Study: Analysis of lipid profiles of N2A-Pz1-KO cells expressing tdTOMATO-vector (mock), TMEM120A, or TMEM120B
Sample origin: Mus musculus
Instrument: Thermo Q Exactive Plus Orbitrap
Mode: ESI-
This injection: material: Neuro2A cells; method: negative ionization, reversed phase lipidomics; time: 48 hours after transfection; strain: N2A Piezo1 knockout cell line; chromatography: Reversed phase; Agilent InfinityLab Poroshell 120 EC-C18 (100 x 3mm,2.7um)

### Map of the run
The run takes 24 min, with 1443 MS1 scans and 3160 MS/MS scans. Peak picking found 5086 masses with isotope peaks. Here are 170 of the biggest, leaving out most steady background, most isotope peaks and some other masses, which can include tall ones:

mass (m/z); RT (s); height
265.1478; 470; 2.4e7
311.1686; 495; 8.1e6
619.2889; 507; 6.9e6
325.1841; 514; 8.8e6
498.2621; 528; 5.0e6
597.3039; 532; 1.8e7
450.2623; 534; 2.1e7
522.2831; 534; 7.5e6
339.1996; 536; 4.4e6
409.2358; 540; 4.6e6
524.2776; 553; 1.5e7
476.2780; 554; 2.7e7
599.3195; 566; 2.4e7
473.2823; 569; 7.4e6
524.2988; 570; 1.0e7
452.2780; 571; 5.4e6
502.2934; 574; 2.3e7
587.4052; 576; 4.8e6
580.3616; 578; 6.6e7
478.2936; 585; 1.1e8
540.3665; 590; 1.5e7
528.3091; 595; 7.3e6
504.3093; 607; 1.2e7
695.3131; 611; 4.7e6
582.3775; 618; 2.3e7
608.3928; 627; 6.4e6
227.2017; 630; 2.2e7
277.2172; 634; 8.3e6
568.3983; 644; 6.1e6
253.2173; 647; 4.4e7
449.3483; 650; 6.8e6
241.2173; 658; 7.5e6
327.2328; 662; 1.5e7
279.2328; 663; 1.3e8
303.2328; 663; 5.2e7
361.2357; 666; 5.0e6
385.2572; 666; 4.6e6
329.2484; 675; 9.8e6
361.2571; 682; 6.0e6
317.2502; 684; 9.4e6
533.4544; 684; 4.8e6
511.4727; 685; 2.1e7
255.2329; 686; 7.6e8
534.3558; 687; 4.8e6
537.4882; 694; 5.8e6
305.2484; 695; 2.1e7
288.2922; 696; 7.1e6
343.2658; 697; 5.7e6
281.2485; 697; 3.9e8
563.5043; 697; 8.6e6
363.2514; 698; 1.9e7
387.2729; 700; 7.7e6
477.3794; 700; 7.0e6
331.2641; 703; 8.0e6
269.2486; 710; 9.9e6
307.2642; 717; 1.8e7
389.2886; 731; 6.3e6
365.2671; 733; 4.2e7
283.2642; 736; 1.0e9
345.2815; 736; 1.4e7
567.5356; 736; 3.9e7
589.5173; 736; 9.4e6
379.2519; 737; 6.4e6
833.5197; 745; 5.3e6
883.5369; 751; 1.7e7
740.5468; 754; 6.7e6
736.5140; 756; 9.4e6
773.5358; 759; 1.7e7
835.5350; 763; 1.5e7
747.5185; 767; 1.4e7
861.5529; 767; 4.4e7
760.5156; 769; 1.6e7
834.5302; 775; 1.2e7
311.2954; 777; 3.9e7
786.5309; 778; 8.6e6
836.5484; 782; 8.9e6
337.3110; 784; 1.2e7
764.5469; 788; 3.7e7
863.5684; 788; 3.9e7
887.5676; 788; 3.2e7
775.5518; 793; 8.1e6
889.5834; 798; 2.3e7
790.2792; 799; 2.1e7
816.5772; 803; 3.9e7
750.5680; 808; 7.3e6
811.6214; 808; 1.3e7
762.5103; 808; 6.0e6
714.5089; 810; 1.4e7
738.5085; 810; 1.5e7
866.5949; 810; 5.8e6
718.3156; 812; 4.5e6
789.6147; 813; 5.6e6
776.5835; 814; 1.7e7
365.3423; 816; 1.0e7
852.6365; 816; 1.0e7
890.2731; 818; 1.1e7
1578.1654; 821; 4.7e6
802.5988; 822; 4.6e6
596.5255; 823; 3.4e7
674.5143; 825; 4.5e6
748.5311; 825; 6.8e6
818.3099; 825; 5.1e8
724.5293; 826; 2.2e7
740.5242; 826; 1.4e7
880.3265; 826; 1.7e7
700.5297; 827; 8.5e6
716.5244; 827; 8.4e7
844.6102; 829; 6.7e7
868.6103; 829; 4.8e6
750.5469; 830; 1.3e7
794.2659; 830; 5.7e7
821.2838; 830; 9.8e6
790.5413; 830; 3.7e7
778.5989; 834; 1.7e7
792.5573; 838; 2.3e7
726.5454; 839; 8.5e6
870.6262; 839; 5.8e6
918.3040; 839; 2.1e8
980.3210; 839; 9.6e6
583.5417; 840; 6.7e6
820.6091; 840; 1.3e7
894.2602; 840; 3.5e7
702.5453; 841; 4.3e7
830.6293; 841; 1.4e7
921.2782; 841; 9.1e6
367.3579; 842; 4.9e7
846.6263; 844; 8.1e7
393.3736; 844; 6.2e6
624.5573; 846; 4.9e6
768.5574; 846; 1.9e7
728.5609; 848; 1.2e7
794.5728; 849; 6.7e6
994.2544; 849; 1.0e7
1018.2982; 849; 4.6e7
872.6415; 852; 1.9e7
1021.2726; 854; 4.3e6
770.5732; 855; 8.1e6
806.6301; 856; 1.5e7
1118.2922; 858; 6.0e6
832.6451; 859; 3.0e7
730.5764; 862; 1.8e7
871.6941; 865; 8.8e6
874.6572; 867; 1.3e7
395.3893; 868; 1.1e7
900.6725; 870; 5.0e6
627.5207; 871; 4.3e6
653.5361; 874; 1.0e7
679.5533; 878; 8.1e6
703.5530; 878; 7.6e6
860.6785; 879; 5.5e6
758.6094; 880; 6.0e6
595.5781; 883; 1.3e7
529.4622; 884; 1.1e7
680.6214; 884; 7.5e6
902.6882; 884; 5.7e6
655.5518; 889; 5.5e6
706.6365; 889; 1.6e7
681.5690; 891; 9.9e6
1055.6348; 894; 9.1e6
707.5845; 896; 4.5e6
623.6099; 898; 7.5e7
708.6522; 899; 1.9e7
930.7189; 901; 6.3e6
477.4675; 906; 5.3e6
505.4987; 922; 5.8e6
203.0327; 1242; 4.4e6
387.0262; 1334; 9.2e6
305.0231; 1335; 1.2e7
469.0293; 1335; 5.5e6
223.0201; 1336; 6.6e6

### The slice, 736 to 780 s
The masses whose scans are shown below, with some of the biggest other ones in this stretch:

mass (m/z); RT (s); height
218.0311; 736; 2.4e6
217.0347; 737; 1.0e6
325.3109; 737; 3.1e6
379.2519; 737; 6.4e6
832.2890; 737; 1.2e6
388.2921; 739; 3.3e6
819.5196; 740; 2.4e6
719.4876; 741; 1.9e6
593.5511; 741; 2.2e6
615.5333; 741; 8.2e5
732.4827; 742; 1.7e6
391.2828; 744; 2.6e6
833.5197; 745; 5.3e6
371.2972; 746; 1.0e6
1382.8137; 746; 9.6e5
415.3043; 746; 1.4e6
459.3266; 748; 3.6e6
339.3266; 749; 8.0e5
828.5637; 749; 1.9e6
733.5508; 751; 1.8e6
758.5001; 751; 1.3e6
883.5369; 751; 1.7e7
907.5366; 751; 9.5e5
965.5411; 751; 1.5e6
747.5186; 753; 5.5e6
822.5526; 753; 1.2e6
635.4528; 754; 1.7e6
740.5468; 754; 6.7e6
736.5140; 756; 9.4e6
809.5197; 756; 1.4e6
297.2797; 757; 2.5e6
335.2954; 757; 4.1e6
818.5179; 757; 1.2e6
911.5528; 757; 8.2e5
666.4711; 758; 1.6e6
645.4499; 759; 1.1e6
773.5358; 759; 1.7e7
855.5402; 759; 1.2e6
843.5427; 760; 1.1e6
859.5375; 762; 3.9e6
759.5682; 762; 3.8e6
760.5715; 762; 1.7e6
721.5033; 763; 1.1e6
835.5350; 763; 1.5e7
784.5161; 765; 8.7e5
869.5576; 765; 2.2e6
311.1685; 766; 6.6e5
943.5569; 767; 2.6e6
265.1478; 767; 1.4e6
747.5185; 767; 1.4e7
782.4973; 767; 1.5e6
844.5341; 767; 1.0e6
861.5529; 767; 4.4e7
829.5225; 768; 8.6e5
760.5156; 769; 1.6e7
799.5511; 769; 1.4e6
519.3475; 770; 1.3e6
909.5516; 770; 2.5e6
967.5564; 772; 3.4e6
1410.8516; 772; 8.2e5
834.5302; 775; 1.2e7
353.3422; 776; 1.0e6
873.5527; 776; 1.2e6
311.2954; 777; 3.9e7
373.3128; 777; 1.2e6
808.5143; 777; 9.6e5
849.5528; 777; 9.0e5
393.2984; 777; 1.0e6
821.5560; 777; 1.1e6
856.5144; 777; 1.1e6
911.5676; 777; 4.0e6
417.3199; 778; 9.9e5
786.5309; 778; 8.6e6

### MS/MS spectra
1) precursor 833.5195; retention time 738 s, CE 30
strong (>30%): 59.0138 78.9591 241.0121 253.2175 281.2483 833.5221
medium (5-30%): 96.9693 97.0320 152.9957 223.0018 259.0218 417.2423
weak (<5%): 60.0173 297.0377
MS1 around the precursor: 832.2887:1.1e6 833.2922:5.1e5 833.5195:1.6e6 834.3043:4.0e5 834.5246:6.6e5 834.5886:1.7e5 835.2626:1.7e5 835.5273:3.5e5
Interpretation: Level 3: PI 16:1_18:1 | C43H79O13P | [M-H]-.

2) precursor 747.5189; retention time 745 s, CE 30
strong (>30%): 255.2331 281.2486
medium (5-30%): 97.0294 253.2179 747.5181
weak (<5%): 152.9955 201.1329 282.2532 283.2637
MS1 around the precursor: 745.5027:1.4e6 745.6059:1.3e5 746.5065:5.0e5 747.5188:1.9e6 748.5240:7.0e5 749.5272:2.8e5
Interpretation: Fragments: 283.2637 C18H35O2-, 281.2486 C18H33O2-, 255.2331 C16H31O2-, 253.2179 C16H29O2-, 152.9955 C3H6O5P-, 97.0294 C5H5O2-. Level 3: PG 16:0_18:1 | C40H77O10P | [M-H]-.

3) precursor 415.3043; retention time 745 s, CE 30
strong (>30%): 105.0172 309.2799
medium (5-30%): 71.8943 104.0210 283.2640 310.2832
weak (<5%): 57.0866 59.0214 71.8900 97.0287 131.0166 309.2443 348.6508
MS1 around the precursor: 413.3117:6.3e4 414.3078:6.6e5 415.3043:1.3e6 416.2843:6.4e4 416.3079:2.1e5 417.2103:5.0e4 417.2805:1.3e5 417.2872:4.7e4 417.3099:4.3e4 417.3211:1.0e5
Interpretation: No formula scored well. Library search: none.

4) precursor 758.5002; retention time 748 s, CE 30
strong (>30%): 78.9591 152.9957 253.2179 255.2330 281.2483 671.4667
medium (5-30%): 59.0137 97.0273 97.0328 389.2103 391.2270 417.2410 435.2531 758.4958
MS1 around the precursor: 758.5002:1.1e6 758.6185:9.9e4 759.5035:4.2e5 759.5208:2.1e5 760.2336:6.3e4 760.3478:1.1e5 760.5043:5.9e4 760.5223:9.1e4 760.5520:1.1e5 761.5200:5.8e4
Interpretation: PS 16:1_18:1, C40H74NO10P, [M-H]-; phosphatidylserine by its class-specific fragments.

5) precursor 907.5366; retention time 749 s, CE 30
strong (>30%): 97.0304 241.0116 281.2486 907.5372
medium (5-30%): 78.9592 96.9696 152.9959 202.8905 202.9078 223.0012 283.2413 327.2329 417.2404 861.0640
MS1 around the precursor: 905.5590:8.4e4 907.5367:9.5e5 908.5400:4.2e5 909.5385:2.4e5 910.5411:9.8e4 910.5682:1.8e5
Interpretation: [M-H]- of PI 18:1_22:6, C49H81O13P (rule-based lipid annotation). Double-bond positions are not determined.

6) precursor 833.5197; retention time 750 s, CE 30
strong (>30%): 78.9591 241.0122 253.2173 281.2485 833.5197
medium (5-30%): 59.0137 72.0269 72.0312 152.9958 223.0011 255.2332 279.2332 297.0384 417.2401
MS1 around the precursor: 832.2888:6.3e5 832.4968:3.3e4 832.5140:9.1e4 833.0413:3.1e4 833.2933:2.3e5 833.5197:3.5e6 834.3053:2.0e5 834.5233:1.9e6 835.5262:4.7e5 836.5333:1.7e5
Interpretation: Assigned product ions: 281.2485 C18H33O2-, 253.2173 C16H29O2-, 241.0122 C6H10O8P-. Fragments are those of a phosphatidylinositol. Mass fits PI 16:1_18:1, C43H79O13P, as [M-H]-.

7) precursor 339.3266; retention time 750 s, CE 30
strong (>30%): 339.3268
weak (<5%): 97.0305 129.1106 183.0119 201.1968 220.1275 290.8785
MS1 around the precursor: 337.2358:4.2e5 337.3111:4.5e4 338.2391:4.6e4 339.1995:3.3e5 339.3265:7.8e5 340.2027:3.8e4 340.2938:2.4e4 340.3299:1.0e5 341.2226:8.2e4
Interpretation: Tentative composition C22H43O2-.

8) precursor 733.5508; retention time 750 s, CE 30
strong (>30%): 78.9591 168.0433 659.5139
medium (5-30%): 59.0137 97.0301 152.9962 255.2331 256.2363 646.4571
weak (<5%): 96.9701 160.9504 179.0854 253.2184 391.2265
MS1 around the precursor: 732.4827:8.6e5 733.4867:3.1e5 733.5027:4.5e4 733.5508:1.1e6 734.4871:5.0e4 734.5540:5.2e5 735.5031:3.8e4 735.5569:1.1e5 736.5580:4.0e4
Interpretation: [M+CH3COO]- of SM 32:1;O2, C37H75N2O6P. Estimated probability 0.95.

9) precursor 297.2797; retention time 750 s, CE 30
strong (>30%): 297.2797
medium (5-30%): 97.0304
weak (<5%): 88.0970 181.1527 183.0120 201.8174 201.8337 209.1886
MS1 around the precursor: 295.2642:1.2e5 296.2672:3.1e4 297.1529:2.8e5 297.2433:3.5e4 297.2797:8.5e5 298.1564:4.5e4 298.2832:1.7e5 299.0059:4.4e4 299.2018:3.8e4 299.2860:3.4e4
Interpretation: Tentative composition C19H37O2-.

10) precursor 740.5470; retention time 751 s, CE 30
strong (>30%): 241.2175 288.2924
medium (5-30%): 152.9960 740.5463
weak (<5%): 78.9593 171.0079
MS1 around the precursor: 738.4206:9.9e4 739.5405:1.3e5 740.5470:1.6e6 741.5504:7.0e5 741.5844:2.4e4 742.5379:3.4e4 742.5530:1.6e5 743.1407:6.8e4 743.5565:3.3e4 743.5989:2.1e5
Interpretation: Formula candidates: C38H79NO10P-, score 0.87. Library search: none.

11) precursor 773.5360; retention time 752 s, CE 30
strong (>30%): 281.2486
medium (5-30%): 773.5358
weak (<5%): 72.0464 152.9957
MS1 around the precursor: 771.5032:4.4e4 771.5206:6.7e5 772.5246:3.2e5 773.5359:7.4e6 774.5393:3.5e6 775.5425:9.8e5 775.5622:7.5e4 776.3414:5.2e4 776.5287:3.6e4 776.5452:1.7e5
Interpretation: Tentative composition C42H78O10P-.

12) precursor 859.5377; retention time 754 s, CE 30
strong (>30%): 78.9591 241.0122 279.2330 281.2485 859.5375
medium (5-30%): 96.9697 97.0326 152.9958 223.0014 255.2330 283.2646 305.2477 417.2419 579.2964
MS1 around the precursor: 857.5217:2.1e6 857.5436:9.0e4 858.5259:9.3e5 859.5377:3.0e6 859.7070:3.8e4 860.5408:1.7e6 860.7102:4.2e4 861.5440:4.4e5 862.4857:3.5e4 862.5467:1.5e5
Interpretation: Lipid: PI 18:1_18:2 (C45H81O13P, [M-H]-).

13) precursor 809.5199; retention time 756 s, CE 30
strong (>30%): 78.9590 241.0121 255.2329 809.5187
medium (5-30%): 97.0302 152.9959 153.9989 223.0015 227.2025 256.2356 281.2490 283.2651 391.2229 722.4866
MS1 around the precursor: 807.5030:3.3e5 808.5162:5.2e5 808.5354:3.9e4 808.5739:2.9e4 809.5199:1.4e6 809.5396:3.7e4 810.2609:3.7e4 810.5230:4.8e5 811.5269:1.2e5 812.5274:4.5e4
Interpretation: Assigned product ions: 283.2651 C18H35O2-, 255.2329 C16H31O2-, 241.0121 C6H10O8P-, 227.2025 C14H27O2-, 152.9959 C3H6O5P-, 78.9590 O3P-. PI 16:0_16:0, C41H79O13P, [M-H]-; phosphatidylinositol by its class-specific fragments.

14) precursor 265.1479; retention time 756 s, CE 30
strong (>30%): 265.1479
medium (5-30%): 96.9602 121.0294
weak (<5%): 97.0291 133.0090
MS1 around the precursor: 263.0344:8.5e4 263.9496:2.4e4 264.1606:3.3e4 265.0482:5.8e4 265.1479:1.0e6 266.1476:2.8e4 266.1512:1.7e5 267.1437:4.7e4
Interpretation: Peaks explained: 97.0291 C5H5O2-, 96.9602 HO4S-. Likely Dodecyl sulfate, CCCCCCCCCCCCOS(=O)(=O)O or a close isomer (C12H26O4S, [M-H]-). Estimated probability 0.74. Likely class: Organic sulfuric acids and derivatives.

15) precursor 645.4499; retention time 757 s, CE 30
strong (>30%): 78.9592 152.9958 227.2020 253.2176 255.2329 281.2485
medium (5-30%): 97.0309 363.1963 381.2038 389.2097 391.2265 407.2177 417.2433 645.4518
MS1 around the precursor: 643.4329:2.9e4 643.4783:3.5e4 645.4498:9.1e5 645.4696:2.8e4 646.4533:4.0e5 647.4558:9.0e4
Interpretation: Fragments are those of a phosphatidic acid. Mass fits PA 32:1, C35H67O8P, as [M-H]-. Only the total of carbons and double bonds is known.

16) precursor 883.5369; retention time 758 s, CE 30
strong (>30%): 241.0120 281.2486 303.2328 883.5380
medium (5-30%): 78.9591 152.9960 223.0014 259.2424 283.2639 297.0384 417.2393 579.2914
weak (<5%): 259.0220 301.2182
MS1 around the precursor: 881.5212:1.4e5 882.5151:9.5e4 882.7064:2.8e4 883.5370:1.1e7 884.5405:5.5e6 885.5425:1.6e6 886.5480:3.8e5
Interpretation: PI 18:1_20:4, C47H81O13P, [M-H]-; phosphatidylinositol by its class-specific fragments.

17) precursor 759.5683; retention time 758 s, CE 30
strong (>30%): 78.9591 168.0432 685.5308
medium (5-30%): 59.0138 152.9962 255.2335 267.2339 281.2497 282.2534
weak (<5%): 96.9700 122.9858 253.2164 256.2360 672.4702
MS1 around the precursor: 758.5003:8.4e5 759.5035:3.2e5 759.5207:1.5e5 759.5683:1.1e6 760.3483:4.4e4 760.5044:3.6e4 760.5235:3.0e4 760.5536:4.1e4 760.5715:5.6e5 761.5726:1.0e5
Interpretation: Fragments: 685.5308 C38H74N2O6P-, 168.0432 C4H11NO4P-, 78.9591 O3P-. C41H80N2O8P-; most likely C39H77N2O6P as [M+CH3COO]-. No structure assigned. Estimated probability 0.97. Likely class: Sphingolipids.

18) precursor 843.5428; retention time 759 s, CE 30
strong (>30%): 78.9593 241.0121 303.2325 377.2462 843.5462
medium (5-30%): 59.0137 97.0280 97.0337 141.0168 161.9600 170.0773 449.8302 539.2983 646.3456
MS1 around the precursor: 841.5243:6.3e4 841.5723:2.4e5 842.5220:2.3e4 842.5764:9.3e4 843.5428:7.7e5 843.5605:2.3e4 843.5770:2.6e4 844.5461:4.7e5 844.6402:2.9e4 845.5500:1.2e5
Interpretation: Assigned ions: 303.2325 C20H31O2-, 241.0121 C6H10O8P-, 78.9593 O3P-. The ion is C45H80O12P-. Estimated probability 1.00.

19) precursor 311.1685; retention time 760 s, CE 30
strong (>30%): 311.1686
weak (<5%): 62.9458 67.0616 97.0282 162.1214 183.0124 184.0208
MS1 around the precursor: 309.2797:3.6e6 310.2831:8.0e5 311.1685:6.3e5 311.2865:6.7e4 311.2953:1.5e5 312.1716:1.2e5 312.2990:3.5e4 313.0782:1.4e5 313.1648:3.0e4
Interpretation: Tentatively C11-LAS, CCCCCCC(CCCC)c1ccc(S(=O)(=O)O)cc1 or a related isomer (C17H28O3S, [M-H]-). This scan alone may not settle the call. Estimated probability 0.69.
Candidates for C17H28O3S [M-H]-, with the chance of each:
C11-LAS, CCCCCCC(CCCC)c1ccc(S(=O)(=O)O)cc1 (14%)
4-undecan-3-ylbenzenesulfonic acid, CCCCCCCCC(CC)c1ccc(S(=O)(=O)O)cc1 (4%)
something else (82%)

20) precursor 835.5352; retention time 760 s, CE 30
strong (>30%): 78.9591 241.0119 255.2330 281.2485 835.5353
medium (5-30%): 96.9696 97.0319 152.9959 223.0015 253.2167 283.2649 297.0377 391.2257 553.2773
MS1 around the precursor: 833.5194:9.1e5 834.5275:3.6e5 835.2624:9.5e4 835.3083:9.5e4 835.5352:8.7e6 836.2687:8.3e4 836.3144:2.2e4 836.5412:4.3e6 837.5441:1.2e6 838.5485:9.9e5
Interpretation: PI 16:0_18:1, C43H81O13P, [M-H]-; phosphatidylinositol by its class-specific fragments.

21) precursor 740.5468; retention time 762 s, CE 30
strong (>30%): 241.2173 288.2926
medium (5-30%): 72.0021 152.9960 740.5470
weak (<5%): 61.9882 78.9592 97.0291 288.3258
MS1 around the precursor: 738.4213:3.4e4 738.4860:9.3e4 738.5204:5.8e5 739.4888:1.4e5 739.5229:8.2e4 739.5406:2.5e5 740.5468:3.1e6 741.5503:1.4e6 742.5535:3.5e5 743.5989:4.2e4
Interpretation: Formula candidates: C38H79NO10P-, score 0.84. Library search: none.

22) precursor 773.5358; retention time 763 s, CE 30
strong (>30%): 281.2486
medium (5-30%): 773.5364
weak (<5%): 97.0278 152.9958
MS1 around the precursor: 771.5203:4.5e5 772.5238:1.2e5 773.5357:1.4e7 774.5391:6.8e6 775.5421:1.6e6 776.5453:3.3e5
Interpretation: Fragment formulas: 281.2486 C18H33O2-, 152.9958 C3H6O5P-. PG 18:1_18:1, C42H79O10P, [M-H]-; phosphatidylglycerol (or its isomer BMP) by its class-specific fragments.

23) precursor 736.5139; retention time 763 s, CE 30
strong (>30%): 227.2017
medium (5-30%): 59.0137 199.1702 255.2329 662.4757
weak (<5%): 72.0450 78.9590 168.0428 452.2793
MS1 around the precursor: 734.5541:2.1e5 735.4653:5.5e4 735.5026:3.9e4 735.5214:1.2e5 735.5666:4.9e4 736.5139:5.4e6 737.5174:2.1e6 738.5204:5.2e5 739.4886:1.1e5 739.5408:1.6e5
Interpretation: The fragments point to phosphatidylcholine: PC 14:0_14:0, C36H72NO8P, [M+CH3COO]-.

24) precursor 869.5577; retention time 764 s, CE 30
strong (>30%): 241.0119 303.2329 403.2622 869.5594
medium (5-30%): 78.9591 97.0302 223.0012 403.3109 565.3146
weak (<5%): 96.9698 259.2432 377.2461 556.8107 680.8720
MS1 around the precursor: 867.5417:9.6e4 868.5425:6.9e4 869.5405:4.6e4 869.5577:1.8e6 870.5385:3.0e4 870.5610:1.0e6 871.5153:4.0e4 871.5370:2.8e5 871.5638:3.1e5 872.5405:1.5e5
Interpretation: The ion is C47H82O12P-. Estimated probability 1.00. Likely class: Glycerophospholipids.

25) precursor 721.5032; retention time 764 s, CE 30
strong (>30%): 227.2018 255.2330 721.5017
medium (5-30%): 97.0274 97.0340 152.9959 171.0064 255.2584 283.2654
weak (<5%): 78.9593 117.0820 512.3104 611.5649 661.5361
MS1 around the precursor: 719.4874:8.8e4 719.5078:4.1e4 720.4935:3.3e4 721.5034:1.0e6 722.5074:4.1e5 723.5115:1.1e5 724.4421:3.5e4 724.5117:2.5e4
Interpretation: Lipid: PG 16:0_16:0 (C38H75O10P, [M-H]-).

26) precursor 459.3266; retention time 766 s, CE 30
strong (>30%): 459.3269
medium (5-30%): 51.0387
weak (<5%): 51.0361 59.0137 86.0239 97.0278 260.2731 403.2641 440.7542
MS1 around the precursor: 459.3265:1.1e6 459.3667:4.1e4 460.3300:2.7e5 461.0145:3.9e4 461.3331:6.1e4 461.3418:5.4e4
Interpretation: Mass differences fit C4H8 to 403.2641. By mass alone: 86.0239 C3H4NO2-, 59.0137 C2H3O2-. No formula scored well. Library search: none.

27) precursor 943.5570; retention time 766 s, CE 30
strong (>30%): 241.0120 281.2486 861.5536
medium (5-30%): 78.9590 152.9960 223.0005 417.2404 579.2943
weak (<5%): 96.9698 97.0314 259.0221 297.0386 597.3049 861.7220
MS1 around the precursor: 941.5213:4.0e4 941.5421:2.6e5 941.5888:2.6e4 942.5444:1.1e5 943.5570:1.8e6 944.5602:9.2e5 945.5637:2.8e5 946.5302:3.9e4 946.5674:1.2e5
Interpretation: Tentative composition C49H84O15P-. This ion alone may not settle the call. Estimated probability 0.74.

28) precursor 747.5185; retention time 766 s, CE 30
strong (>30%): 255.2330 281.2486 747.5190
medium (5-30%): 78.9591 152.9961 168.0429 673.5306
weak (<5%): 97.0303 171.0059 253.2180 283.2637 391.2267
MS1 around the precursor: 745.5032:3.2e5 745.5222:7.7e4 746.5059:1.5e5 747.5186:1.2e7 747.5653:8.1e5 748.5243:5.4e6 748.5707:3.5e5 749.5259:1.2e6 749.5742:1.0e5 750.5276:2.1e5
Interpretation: Fragment formulas: 281.2486 C18H33O2-, 255.2330 C16H31O2-, 152.9961 C3H6O5P-, 78.9591 O3P-. [M-H]- of PG 16:0_18:1, C40H77O10P (rule-based lipid annotation). Chain lengths come from the fragments; sn-positions and double-bond positions are open.

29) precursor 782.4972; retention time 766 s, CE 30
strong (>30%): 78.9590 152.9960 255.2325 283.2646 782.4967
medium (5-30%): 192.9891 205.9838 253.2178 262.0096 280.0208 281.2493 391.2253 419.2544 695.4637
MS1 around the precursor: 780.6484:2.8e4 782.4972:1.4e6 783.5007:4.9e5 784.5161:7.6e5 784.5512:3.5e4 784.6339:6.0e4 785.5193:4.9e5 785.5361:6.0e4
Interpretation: [M+Na-2H]- of PS 34:1, C40H76NO10P. This ion alone may not settle the call. Estimated probability 0.92.

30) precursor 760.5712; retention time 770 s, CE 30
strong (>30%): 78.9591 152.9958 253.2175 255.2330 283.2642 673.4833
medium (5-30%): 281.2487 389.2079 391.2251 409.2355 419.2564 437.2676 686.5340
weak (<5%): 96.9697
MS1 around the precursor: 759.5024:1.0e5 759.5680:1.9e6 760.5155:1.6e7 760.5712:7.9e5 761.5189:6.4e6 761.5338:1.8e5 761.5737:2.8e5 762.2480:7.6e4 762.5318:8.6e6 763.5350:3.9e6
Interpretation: [M+CH3COO]- of SM 34:2;O2, C39H77N2O6P. What was isolated is the M+1 isotope of that ion. Estimated probability 0.90. The spectrum may be mixed.

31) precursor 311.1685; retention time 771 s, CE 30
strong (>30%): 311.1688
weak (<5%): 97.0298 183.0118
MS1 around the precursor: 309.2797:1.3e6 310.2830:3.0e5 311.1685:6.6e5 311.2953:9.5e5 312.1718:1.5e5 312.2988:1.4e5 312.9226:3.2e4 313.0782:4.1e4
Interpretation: Tentatively C11-LAS, CCCCCCC(CCCC)c1ccc(S(=O)(=O)O)cc1 or a related isomer (C17H28O3S, [M-H]-). This scan alone may not settle the call. Estimated probability 0.69. The spectrum may be mixed.
Candidates for C17H28O3S [M-H]-, with the chance of each:
C11-LAS, CCCCCCC(CCCC)c1ccc(S(=O)(=O)O)cc1 (14%)
4-undecan-3-ylbenzenesulfonic acid, CCCCCCCCC(CC)c1ccc(S(=O)(=O)O)cc1 (4%)
something else (82%)

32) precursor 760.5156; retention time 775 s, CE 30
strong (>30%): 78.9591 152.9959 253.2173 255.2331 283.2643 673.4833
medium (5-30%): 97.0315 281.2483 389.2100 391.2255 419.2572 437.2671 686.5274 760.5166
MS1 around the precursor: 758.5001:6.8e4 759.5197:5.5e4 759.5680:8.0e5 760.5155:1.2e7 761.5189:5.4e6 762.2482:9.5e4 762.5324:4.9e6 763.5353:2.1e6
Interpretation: Elutes with scan 29, and together they fit one molecule, C40H76NO10P, as [M+Na-2H]- there and [M-H]- here. Fragments: 283.2643 C18H35O2-, 152.9959 C3H6O5P-. Lipid: PS 34:1 (C40H76NO10P, [M-H]-).

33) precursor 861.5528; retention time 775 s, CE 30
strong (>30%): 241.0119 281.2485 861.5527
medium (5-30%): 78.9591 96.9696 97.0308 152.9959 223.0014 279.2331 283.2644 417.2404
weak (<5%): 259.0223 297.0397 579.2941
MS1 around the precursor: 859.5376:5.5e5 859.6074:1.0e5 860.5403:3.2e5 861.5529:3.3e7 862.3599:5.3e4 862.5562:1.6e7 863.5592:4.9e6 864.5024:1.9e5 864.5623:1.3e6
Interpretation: Peaks explained: 281.2485 C18H33O2-, 241.0119 C6H10O8P-. [M-H]- of PI 18:1_18:1, C45H83O13P (rule-based lipid annotation).

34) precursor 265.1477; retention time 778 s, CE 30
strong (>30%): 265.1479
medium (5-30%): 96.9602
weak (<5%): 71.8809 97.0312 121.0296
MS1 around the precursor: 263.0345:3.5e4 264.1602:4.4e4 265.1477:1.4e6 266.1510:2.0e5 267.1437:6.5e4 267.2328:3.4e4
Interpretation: Likely Dodecyl sulfate, CCCCCCCCCCCCOS(=O)(=O)O or a close isomer (C12H26O4S, [M-H]-). Estimated probability 0.73. Likely class: Organic sulfuric acids and derivatives.

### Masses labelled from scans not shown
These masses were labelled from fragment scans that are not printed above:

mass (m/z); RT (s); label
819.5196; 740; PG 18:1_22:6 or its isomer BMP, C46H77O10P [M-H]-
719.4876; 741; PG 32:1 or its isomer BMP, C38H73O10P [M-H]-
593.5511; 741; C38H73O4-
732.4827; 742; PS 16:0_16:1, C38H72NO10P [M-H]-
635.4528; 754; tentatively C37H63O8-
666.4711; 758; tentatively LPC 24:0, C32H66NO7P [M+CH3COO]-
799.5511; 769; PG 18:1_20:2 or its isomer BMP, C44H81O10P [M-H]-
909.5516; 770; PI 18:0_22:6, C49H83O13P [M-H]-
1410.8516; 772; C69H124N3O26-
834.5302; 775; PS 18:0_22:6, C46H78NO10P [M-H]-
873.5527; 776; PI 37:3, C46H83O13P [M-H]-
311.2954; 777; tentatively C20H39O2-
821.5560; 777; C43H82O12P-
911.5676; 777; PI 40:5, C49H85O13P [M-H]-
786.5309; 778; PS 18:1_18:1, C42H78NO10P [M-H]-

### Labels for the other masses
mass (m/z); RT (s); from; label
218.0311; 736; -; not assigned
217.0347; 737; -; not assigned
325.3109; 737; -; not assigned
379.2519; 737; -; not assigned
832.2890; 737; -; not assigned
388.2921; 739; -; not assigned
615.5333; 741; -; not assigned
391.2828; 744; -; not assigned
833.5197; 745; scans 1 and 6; PI 16:1_18:1, C43H79O13P [M-H]-
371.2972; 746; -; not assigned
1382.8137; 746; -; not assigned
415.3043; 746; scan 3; not assigned
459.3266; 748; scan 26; not assigned
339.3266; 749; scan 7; tentatively C22H43O2-
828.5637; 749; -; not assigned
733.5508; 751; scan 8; SM 32:1;O2, C37H75N2O6P [M+CH3COO]-
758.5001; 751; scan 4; PS 16:1_18:1, C40H74NO10P [M-H]-
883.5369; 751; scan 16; PI 18:1_20:4, C47H81O13P [M-H]-
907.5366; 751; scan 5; PI 18:1_22:6, C49H81O13P [M-H]-
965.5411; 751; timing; probably [M-H+CH3COONa]- of the molecule that gives 883.5369 (PI 18:1_20:4)
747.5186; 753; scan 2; PG 16:0_18:1 or its isomer BMP, C40H77O10P [M-H]-
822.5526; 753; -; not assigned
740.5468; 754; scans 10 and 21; not assigned
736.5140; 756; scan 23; PC 14:0_14:0, C36H72NO8P [M+CH3COO]-
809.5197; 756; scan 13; PI 16:0_16:0, C41H79O13P [M-H]-
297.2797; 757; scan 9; tentatively C19H37O2-
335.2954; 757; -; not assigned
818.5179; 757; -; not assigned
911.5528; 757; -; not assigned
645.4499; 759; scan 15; PA 32:1, C35H67O8P [M-H]-
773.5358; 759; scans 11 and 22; PG 18:1_18:1 or its isomer BMP, C42H79O10P [M-H]-
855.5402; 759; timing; probably [M-H+CH3COONa]- of the molecule that gives 773.5358 (PG 18:1_18:1 or its isomer BMP)
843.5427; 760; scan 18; C45H80O12P-
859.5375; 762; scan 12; PI 18:1_18:2, C45H81O13P [M-H]-
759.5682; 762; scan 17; probably C39H77N2O6P [M+CH3COO]-
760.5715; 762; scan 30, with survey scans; probably an isotope peak of 759.5682
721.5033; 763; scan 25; PG 16:0_16:0 or its isomer BMP, C38H75O10P [M-H]-
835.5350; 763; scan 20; PI 16:0_18:1, C43H81O13P [M-H]-
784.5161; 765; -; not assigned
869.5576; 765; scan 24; C47H82O12P-
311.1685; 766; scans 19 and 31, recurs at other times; tentatively C11-LAS or an isomer, C17H28O3S [M-H]-, usually a lab contaminant (perhaps background, or a peak's tail)
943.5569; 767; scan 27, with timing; tentatively C49H84O15P-, though it may just be [M-H+CH3COONa]- of the molecule that gives 861.5529 (PI 18:1_18:1)
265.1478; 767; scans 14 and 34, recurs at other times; likely Dodecyl sulfate or an isomer, C12H26O4S [M-H]-, usually a lab contaminant (perhaps background, or a peak's tail)
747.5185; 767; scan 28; PG 16:0_18:1 or its isomer BMP, C40H77O10P [M-H]-
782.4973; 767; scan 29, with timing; probably [M+Na-2H]- of the molecule that gives 760.5156 (PS 34:1)
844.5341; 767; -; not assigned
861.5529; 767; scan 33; PI 18:1_18:1, C45H83O13P [M-H]-
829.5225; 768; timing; probably [M-H+CH3COONa]- of the molecule that gives 747.5185 (PG 16:0_18:1 or its isomer BMP)
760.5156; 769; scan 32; PS 34:1, C40H76NO10P [M-H]-
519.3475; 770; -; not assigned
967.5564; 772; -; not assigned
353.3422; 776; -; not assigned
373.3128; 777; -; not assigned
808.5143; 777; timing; probably [M+Na-2H]- of the molecule that gives 786.5309 (PS 18:1_18:1)
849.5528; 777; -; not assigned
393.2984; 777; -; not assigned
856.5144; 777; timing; probably [M+Na-2H]- of the molecule that gives 834.5302 (PS 18:0_22:6)
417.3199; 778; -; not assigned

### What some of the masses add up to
- At 751 s, 2 masses probably come from one molecule, PI 18:1_20:4 (C47H81O13P): 883.5369 [M-H]- and 965.5411 [M-H+CH3COONa]-.
- At 759 s, 2 masses probably come from one molecule, PG 18:1_18:1 or its isomer BMP (C42H79O10P): 773.5358 [M-H]- and 855.5402 [M-H+CH3COONa]-.
- At 767 s, 2 masses probably come from one molecule, PG 16:0_18:1 or its isomer BMP (C40H77O10P): 747.5185 [M-H]- and 829.5225 [M-H+CH3COONa]-.
- At 769 s, 2 masses probably come from one molecule, PS 34:1 (C40H76NO10P): 760.5156 [M-H]- and 782.4973 [M+Na-2H]-.
- At 775 s, 2 masses probably come from one molecule, PS 18:0_22:6 (C46H78NO10P): 834.5302 [M-H]- and 856.5144 [M+Na-2H]-.
- At 778 s, 2 masses probably come from one molecule, PS 18:1_18:1 (C42H78NO10P): 786.5309 [M-H]- and 808.5143 [M+Na-2H]-.